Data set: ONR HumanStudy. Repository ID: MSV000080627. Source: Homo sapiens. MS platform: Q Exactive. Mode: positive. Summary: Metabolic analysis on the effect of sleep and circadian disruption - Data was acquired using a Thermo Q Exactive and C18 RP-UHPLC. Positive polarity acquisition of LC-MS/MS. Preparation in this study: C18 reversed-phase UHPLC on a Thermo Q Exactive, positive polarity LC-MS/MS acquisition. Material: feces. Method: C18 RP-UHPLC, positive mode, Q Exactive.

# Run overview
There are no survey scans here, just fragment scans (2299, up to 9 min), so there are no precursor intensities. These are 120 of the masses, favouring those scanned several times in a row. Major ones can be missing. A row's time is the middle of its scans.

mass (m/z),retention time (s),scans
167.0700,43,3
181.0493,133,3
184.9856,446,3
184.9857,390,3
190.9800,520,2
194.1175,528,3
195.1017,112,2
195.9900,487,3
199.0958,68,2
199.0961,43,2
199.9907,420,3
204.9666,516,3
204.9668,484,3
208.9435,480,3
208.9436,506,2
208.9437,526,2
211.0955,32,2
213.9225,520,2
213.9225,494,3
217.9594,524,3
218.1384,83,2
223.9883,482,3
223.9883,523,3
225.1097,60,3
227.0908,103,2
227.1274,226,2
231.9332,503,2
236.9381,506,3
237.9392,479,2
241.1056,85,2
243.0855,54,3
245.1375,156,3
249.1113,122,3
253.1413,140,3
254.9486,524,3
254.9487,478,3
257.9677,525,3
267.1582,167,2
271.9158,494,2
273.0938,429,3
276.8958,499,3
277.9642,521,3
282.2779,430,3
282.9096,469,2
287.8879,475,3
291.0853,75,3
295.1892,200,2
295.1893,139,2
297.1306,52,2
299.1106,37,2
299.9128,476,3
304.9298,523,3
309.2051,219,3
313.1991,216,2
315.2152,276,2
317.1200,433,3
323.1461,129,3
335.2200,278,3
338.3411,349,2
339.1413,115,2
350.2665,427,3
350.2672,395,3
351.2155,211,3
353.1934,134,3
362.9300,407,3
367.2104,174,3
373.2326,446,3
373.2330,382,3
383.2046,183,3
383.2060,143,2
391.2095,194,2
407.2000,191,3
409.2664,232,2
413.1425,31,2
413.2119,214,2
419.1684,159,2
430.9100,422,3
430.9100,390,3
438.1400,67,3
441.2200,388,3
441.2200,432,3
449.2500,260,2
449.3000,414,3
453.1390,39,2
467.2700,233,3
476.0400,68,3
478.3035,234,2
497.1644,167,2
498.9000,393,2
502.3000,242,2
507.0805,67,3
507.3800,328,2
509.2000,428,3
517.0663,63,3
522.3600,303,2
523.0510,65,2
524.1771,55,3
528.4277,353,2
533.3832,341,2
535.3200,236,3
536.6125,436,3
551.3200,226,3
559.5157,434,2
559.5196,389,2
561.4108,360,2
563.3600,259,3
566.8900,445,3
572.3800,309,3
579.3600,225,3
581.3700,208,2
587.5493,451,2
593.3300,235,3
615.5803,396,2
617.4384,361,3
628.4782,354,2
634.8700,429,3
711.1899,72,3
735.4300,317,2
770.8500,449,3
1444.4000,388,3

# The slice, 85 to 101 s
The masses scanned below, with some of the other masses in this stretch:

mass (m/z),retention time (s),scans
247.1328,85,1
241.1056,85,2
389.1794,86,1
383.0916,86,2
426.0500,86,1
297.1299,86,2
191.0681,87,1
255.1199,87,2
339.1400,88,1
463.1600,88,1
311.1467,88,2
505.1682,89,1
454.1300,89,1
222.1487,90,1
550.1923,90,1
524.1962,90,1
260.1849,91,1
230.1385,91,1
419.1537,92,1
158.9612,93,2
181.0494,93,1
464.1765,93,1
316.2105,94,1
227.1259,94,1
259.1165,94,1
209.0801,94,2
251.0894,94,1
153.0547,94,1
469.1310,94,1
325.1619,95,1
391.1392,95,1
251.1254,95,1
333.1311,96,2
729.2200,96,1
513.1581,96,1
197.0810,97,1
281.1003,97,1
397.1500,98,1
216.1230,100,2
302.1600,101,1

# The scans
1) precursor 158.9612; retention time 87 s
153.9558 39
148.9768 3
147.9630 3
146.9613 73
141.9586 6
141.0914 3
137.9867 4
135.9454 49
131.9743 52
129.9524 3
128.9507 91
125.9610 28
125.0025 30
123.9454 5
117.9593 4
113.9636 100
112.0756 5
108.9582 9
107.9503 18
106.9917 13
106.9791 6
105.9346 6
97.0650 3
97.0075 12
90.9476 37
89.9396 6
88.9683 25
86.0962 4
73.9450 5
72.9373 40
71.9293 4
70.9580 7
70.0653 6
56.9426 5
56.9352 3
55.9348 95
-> Reads as inorganic or metal-containing ion.

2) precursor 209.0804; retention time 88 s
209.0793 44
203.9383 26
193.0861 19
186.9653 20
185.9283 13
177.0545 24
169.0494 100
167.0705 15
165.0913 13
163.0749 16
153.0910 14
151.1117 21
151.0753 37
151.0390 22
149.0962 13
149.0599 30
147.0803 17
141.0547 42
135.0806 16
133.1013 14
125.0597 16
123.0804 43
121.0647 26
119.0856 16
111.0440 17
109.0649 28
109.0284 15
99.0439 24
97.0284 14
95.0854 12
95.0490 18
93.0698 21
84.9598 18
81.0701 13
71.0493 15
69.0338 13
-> Ion formula C11H13O4+; adduct and structure open. This scan alone may not settle the call.
Peak formulas, by exact mass:
69.0338 C4H5O+ (C7H8O3 lost)
71.0493 C4H7O+ (C7H6O3 lost)
81.0701 C6H9+ (C5H4O4 lost)
93.0698 C7H9+ (C4H4O4 lost)
95.0490 C6H7O+ (C5H6O3 lost)
95.0854 C7H11+ (C4H2O4 lost)
97.0284 C5H5O2+ (C6H8O2 lost)
99.0439 C5H7O2+ (C6H6O2 lost)
109.0284 C6H5O2+ (C5H8O2 lost)
109.0649 C7H9O+ (C4H4O3 lost)
111.0440 C6H7O2+ (C5H6O2 lost)
119.0856 C9H11+ (C2H2O4 lost)
121.0647 C8H9O+ (C3H4O3 lost)
125.0597 C7H9O2+ (C4H4O2 lost)
141.0547 C7H9O3+ (C4H4O lost)
147.0803 C10H11O+ (CH2O3 lost)
149.0599 C9H9O2+ (C2H4O2 lost)
151.0390 C8H7O3+ (C3H6O lost)
151.0753 C9H11O2+ (C2H2O2 lost)
163.0749 C10H11O2+ (CH2O2 lost)
165.0913 C10H13O2+ (CO2 lost)
167.0705 C9H11O3+ (C2H2O lost)
169.0494 C8H9O4+ (C3H4 lost)
177.0545 C10H9O3+ (CH4O lost)
209.0793 C11H13O4+ precursor
Chance of each structure for C11H14O5 [M+H-H2O]+:
Genipin, COC(=O)C1=COC(O)C2C(CO)=CCC12 15%
Verbenalol, COC(=O)C1=COC(O)C2C(C)CC(=O)C12 3%
none of these 82%

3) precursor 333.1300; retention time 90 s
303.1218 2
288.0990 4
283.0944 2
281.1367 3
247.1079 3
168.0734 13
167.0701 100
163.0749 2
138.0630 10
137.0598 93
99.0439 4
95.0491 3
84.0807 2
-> Ion formula C18H21O6+; adduct and structure open.
Peak formulas, by exact mass:
137.0598 C8H9O2+ (C10H12O4 lost)
167.0701 C9H11O3+ (C9H10O3 lost)

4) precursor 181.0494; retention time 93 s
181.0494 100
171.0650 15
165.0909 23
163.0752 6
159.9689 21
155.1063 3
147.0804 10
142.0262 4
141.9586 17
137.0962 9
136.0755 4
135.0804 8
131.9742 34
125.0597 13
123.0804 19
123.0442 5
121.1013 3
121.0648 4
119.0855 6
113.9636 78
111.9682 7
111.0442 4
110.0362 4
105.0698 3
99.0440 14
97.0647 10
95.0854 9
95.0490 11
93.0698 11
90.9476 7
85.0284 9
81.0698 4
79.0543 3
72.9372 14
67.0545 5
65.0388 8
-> Ion formula C9H9O4+; adduct and structure open. Some main peaks are unassigned, so the spectrum may be mixed.

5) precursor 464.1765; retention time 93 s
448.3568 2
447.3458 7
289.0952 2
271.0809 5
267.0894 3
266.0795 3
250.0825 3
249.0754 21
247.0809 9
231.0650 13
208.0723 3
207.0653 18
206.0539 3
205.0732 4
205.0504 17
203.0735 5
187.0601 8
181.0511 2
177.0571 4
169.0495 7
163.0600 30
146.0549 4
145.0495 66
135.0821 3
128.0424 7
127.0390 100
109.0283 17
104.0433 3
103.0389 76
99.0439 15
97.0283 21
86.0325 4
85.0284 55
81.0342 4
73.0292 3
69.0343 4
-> Tentatively COc1cc(OC2OC(COC(=O)CC(C)(O)CC(=O)O)C(O)C(O)C2O)ccc1O or a related isomer (C19H26O12, [M+NH4]+).
Peak formulas, by exact mass:
85.0284 C4H5O2+
97.0283 C5H5O2+
99.0439 C5H7O2+
103.0389 C4H7O3+
109.0283 C6H5O2+
127.0390 C6H7O3+
145.0495 C6H9O4+
163.0600 C6H11O5+
169.0495 C8H9O4+
187.0601 C8H11O5+
205.0504 C11H9O4+
207.0653 C11H11O4+
231.0650 C13H11O4+
247.0809 C10H15O7+
249.0754 C13H13O5+
271.0809 C12H15O7+ (C7H15NO5 lost)
Chance of each structure for C19H26O12 [M+NH4]+:
COc1cc(OC2OC(COC(=O)CC(C)(O)CC(=O)O)C(O)C(O)C2O)ccc1O 28%
none of these 72%

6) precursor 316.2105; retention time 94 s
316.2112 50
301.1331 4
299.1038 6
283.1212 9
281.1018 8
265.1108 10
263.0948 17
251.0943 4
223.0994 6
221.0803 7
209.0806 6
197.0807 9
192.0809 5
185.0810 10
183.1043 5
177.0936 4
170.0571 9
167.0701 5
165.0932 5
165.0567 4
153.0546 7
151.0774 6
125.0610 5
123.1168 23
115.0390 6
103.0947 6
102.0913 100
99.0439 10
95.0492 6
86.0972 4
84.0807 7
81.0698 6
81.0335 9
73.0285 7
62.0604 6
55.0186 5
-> Tentative composition C16H30NO5+. This scan alone may not settle the call.
Peak formulas, by exact mass:
55.0186 C3H3O+
62.0604 C2H8NO+
73.0285 C3H5O2+
81.0335 C5H5O+
81.0698 C6H9+
84.0807 C5H10N+
86.0972 C5H12N+
95.0492 C6H7O+
99.0439 C5H7O2+
102.0913 C5H12NO+
115.0390 C5H7O3+
123.1168 C9H15+ (C7H15NO5 lost)
153.0546 C8H9O3+
167.0701 C9H11O3+
185.0810 C9H13O4+ (C7H17NO lost)
316.2112 C16H30NO5+ precursor

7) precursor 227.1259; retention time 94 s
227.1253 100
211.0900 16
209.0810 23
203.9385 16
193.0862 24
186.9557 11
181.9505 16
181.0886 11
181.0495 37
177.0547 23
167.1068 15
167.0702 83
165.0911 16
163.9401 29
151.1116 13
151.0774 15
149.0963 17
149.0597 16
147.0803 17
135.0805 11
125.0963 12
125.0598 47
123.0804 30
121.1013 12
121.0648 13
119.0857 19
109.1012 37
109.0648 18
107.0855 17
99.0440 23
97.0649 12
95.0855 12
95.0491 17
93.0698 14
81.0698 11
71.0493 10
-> Small ions: 109.1012 C8H13+, 107.0855 C8H11+, 95.0855 C7H11+, 93.0698 C7H9+, 81.0698 C6H9+. No formula scored well. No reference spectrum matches.

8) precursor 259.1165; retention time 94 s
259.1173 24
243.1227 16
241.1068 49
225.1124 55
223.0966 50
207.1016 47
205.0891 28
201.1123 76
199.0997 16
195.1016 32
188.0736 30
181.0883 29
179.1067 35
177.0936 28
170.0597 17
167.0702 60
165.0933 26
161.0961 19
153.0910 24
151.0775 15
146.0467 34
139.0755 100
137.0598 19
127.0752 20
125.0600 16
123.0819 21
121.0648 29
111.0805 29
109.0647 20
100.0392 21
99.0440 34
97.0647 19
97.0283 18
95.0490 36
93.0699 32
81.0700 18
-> Tentative composition C12H19O6+.
Peak formulas, by exact mass:
81.0700 C6H9+ (C6H10O6 lost)
93.0699 C7H9+ (C5H10O6 lost)
95.0490 C6H7O+ (C6H12O5 lost)
97.0283 C5H5O2+ (C7H14O4 lost)
97.0647 C6H9O+ (C6H10O5 lost)
99.0440 C5H7O2+ (C7H12O4 lost)
109.0647 C7H9O+ (C5H10O5 lost)
111.0805 C7H11O+ (C5H8O5 lost)
121.0648 C8H9O+ (C4H10O5 lost)
125.0600 C7H9O2+ (C5H10O4 lost)
127.0752 C7H11O2+ (C5H8O4 lost)
137.0598 C8H9O2+ (C4H10O4 lost)
139.0755 C8H11O2+ (C4H8O4 lost)
161.0961 C11H13O+
167.0702 C9H11O3+ (C3H8O3 lost)
179.1067 C11H15O2+ (CH4O4 lost)
195.1016 C11H15O3+ (CH2O2 + H2O lost)
201.1123 C10H17O4+ (C2H2O2 lost)
223.0966 C12H15O4+ (2 H2O lost)
241.1068 C12H17O5+ (H2O lost)
259.1173 C12H19O6+ precursor

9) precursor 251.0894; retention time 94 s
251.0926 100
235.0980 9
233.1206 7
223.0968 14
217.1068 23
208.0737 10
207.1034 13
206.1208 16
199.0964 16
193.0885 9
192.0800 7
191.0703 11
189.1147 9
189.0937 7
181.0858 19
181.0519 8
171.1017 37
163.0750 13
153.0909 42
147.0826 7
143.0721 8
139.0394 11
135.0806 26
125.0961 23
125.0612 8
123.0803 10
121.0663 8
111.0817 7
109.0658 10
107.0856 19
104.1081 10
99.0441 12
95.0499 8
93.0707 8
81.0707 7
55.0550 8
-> Small ions: 139.0394 C7H7O3+, 109.0658 C7H9O+, 107.0856 C8H11+, 95.0499 C6H7O+, 93.0707 C7H9+, 81.0707 C6H9+, 55.0550 C4H7+. No formula scored well. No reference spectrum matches.

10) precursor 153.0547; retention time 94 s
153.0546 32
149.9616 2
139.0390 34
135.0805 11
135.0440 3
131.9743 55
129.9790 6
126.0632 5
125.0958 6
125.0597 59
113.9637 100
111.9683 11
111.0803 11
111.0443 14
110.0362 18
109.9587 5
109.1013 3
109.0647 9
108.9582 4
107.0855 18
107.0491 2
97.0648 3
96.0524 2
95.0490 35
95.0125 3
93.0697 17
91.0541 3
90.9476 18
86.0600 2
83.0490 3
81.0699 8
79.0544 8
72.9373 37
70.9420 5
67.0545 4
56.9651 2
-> Ion formula C8H9O3+; adduct and structure open. Possibly formed in the source. Some main peaks are unassigned, so the spectrum may be mixed.

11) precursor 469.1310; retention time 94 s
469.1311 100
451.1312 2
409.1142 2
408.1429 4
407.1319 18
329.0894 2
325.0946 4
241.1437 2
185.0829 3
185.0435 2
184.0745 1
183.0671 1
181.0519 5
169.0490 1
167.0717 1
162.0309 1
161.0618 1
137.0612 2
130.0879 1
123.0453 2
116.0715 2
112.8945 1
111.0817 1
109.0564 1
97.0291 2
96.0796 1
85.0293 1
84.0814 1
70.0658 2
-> Comes out with scan 5, and the two masses fit one molecule, C19H26O12, as [M+NH4]+ there and [M+Na]+ here. From this scan alone: Small ions: 116.0715 C5H10NO2+, 97.0291 C5H5O2+, 85.0293 C4H5O2+, 84.0814 C5H10N+, 70.0658 C4H8N+. No formula scored well. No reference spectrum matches.

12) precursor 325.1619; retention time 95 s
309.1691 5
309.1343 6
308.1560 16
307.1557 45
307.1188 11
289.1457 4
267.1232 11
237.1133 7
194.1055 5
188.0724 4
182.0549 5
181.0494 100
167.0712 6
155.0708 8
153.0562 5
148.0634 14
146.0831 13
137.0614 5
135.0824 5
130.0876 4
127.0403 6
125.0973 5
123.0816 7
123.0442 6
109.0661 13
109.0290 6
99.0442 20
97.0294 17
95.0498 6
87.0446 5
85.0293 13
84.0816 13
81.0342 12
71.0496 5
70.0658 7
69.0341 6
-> Small ions: 155.0708 C8H11O3+, 109.0290 C6H5O2+, 97.0294 C5H5O2+, 95.0498 C6H7O+, 85.0293 C4H5O2+, 84.0816 C5H10N+, 81.0342 C5H5O+, 70.0658 C4H8N+, 69.0341 C4H5O+. No formula scored well. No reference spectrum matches.

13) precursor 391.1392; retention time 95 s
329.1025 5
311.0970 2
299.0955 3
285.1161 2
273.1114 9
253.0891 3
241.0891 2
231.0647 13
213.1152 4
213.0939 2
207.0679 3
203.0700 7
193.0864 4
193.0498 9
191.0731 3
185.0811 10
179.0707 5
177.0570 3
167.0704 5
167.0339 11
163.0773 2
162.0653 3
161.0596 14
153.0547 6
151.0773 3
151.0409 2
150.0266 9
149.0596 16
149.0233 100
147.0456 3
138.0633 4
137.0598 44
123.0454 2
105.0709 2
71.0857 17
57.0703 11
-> Likely calcium adduct ion: CaC14H27N2O8+.

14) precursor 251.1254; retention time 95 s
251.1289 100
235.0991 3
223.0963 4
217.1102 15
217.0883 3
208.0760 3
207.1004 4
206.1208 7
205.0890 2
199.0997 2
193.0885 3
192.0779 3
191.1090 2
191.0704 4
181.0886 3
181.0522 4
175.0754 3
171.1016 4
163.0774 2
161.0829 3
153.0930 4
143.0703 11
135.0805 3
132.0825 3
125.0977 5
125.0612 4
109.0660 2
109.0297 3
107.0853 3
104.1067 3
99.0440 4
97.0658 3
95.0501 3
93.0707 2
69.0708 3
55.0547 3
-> Small ions: 109.0660 C7H9O+, 107.0853 C8H11+, 104.1067 C5H14NO+, 97.0658 C6H9O+, 95.0501 C6H7O+, 93.0707 C7H9+, 69.0708 C5H9+, 55.0547 C4H7+. Possible markers: 104.1067 (choline). No formula scored well. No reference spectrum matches.

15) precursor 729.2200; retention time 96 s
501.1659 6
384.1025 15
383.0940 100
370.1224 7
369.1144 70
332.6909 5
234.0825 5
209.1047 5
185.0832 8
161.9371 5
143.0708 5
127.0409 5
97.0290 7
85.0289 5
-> Small ions: 143.0708 C7H11O3+, 97.0290 C5H5O2+, 85.0289 C4H5O2+. No formula scored well. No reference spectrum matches.

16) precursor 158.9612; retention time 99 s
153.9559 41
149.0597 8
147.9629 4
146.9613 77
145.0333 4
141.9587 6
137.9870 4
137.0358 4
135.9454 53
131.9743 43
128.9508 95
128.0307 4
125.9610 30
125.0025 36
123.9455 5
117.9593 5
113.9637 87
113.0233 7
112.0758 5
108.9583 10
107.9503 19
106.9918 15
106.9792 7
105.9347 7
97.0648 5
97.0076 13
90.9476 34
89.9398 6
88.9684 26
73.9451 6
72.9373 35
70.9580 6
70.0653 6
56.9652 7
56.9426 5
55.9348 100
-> Reads as inorganic or metal-containing ion.

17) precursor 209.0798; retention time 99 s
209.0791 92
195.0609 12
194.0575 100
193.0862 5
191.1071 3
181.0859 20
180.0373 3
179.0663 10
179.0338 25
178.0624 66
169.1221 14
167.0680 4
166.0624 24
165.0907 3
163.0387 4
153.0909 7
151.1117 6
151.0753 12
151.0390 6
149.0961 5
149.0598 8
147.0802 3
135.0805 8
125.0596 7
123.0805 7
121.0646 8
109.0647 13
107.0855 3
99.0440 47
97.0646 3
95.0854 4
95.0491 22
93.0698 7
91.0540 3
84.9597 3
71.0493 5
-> C11H13O4+; most likely C11H12O4 as [M+H]+. No structure assigned.
Peak formulas, by exact mass:
71.0493 C4H7O+ (C7H6O3 lost)
93.0698 C7H9+ (C4H4O4 lost)
95.0491 C6H7O+ (C5H6O3 lost)
99.0440 C5H7O2+ (C6H6O2 lost)
109.0647 C7H9O+ (C4H4O3 lost)
121.0646 C8H9O+ (C3H4O3 lost)
125.0596 C7H9O2+ (C4H4O2 lost)
149.0598 C9H9O2+ (C2H4O2 lost)
151.0390 C8H7O3+ (C3H6O lost)
151.0753 C9H11O2+ (C2H2O2 lost)
166.0624 C9H10O3+•
178.0624 C10H10O3+•
179.0338 C9H7O4+ (C2H6 lost)
181.0859 C10H13O3+ (CO lost)
194.0575 C10H10O4+•
209.0791 C11H13O4+ precursor
Chance of each structure for C11H12O4 [M+H]+:
4,6,7-trimethoxy-1-benzofuran, COc1cc(OC)c2ccoc2c1OC 21%
4,5,7-trimethoxy-2-benzofuran, COc1cc(OC)c2cocc2c1OC 4%
4,5,6-trimethoxy-1-benzofuran, COc1cc2occc2c(OC)c1OC 4%
none of these 71%

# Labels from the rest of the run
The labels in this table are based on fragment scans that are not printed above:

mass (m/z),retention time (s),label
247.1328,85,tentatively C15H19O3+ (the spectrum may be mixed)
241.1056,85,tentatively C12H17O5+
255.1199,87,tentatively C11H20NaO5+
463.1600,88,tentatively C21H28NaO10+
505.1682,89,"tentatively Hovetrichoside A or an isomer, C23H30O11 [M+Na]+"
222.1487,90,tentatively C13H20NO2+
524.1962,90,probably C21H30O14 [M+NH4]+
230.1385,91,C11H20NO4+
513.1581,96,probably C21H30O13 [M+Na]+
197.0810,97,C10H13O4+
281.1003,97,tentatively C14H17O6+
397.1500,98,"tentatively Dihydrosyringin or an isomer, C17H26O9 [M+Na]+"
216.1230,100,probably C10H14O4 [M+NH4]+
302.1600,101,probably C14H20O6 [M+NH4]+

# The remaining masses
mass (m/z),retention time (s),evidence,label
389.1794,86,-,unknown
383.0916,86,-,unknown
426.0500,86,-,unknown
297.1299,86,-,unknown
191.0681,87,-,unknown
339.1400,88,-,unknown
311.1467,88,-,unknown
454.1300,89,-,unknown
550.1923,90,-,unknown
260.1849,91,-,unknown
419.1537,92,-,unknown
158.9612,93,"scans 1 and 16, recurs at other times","probably an inorganic or metal-containing ion (perhaps background, or a peak's tail)"
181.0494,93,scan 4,probably C9H9O4+ (the spectrum may be mixed)
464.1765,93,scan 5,"tentatively COc1cc(OC2OC(COC(=O)CC(C)(O)CC(=O)O)C(O)C(O)C2O)ccc1O or an isomer, C19H26O12 [M+NH4]+"
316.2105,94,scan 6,tentatively C16H30NO5+
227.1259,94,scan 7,unknown
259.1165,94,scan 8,tentatively C12H19O6+
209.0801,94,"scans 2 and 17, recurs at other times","probably C11H12O4 [M+H]+ (perhaps background, or a peak's tail)"
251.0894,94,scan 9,unknown
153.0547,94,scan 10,probably C8H9O3+ (the spectrum may be mixed)
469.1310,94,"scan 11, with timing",probably [M+Na]+ of the molecule that gives 464.1765 (C19H26O12)
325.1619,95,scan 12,unknown
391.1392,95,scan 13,probably a calcium adduct ion
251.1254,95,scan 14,unknown
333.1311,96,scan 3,C18H21O6+
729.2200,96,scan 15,unknown

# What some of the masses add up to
- At 93 s, 2 masses probably come from one molecule, tentatively COc1cc(OC2OC(COC(=O)CC(C)(O)CC(=O)O)C(O)C(O)C2O)ccc1O or an isomer (C19H26O12): 464.1765 [M+NH4]+ and 469.1310 [M+Na]+.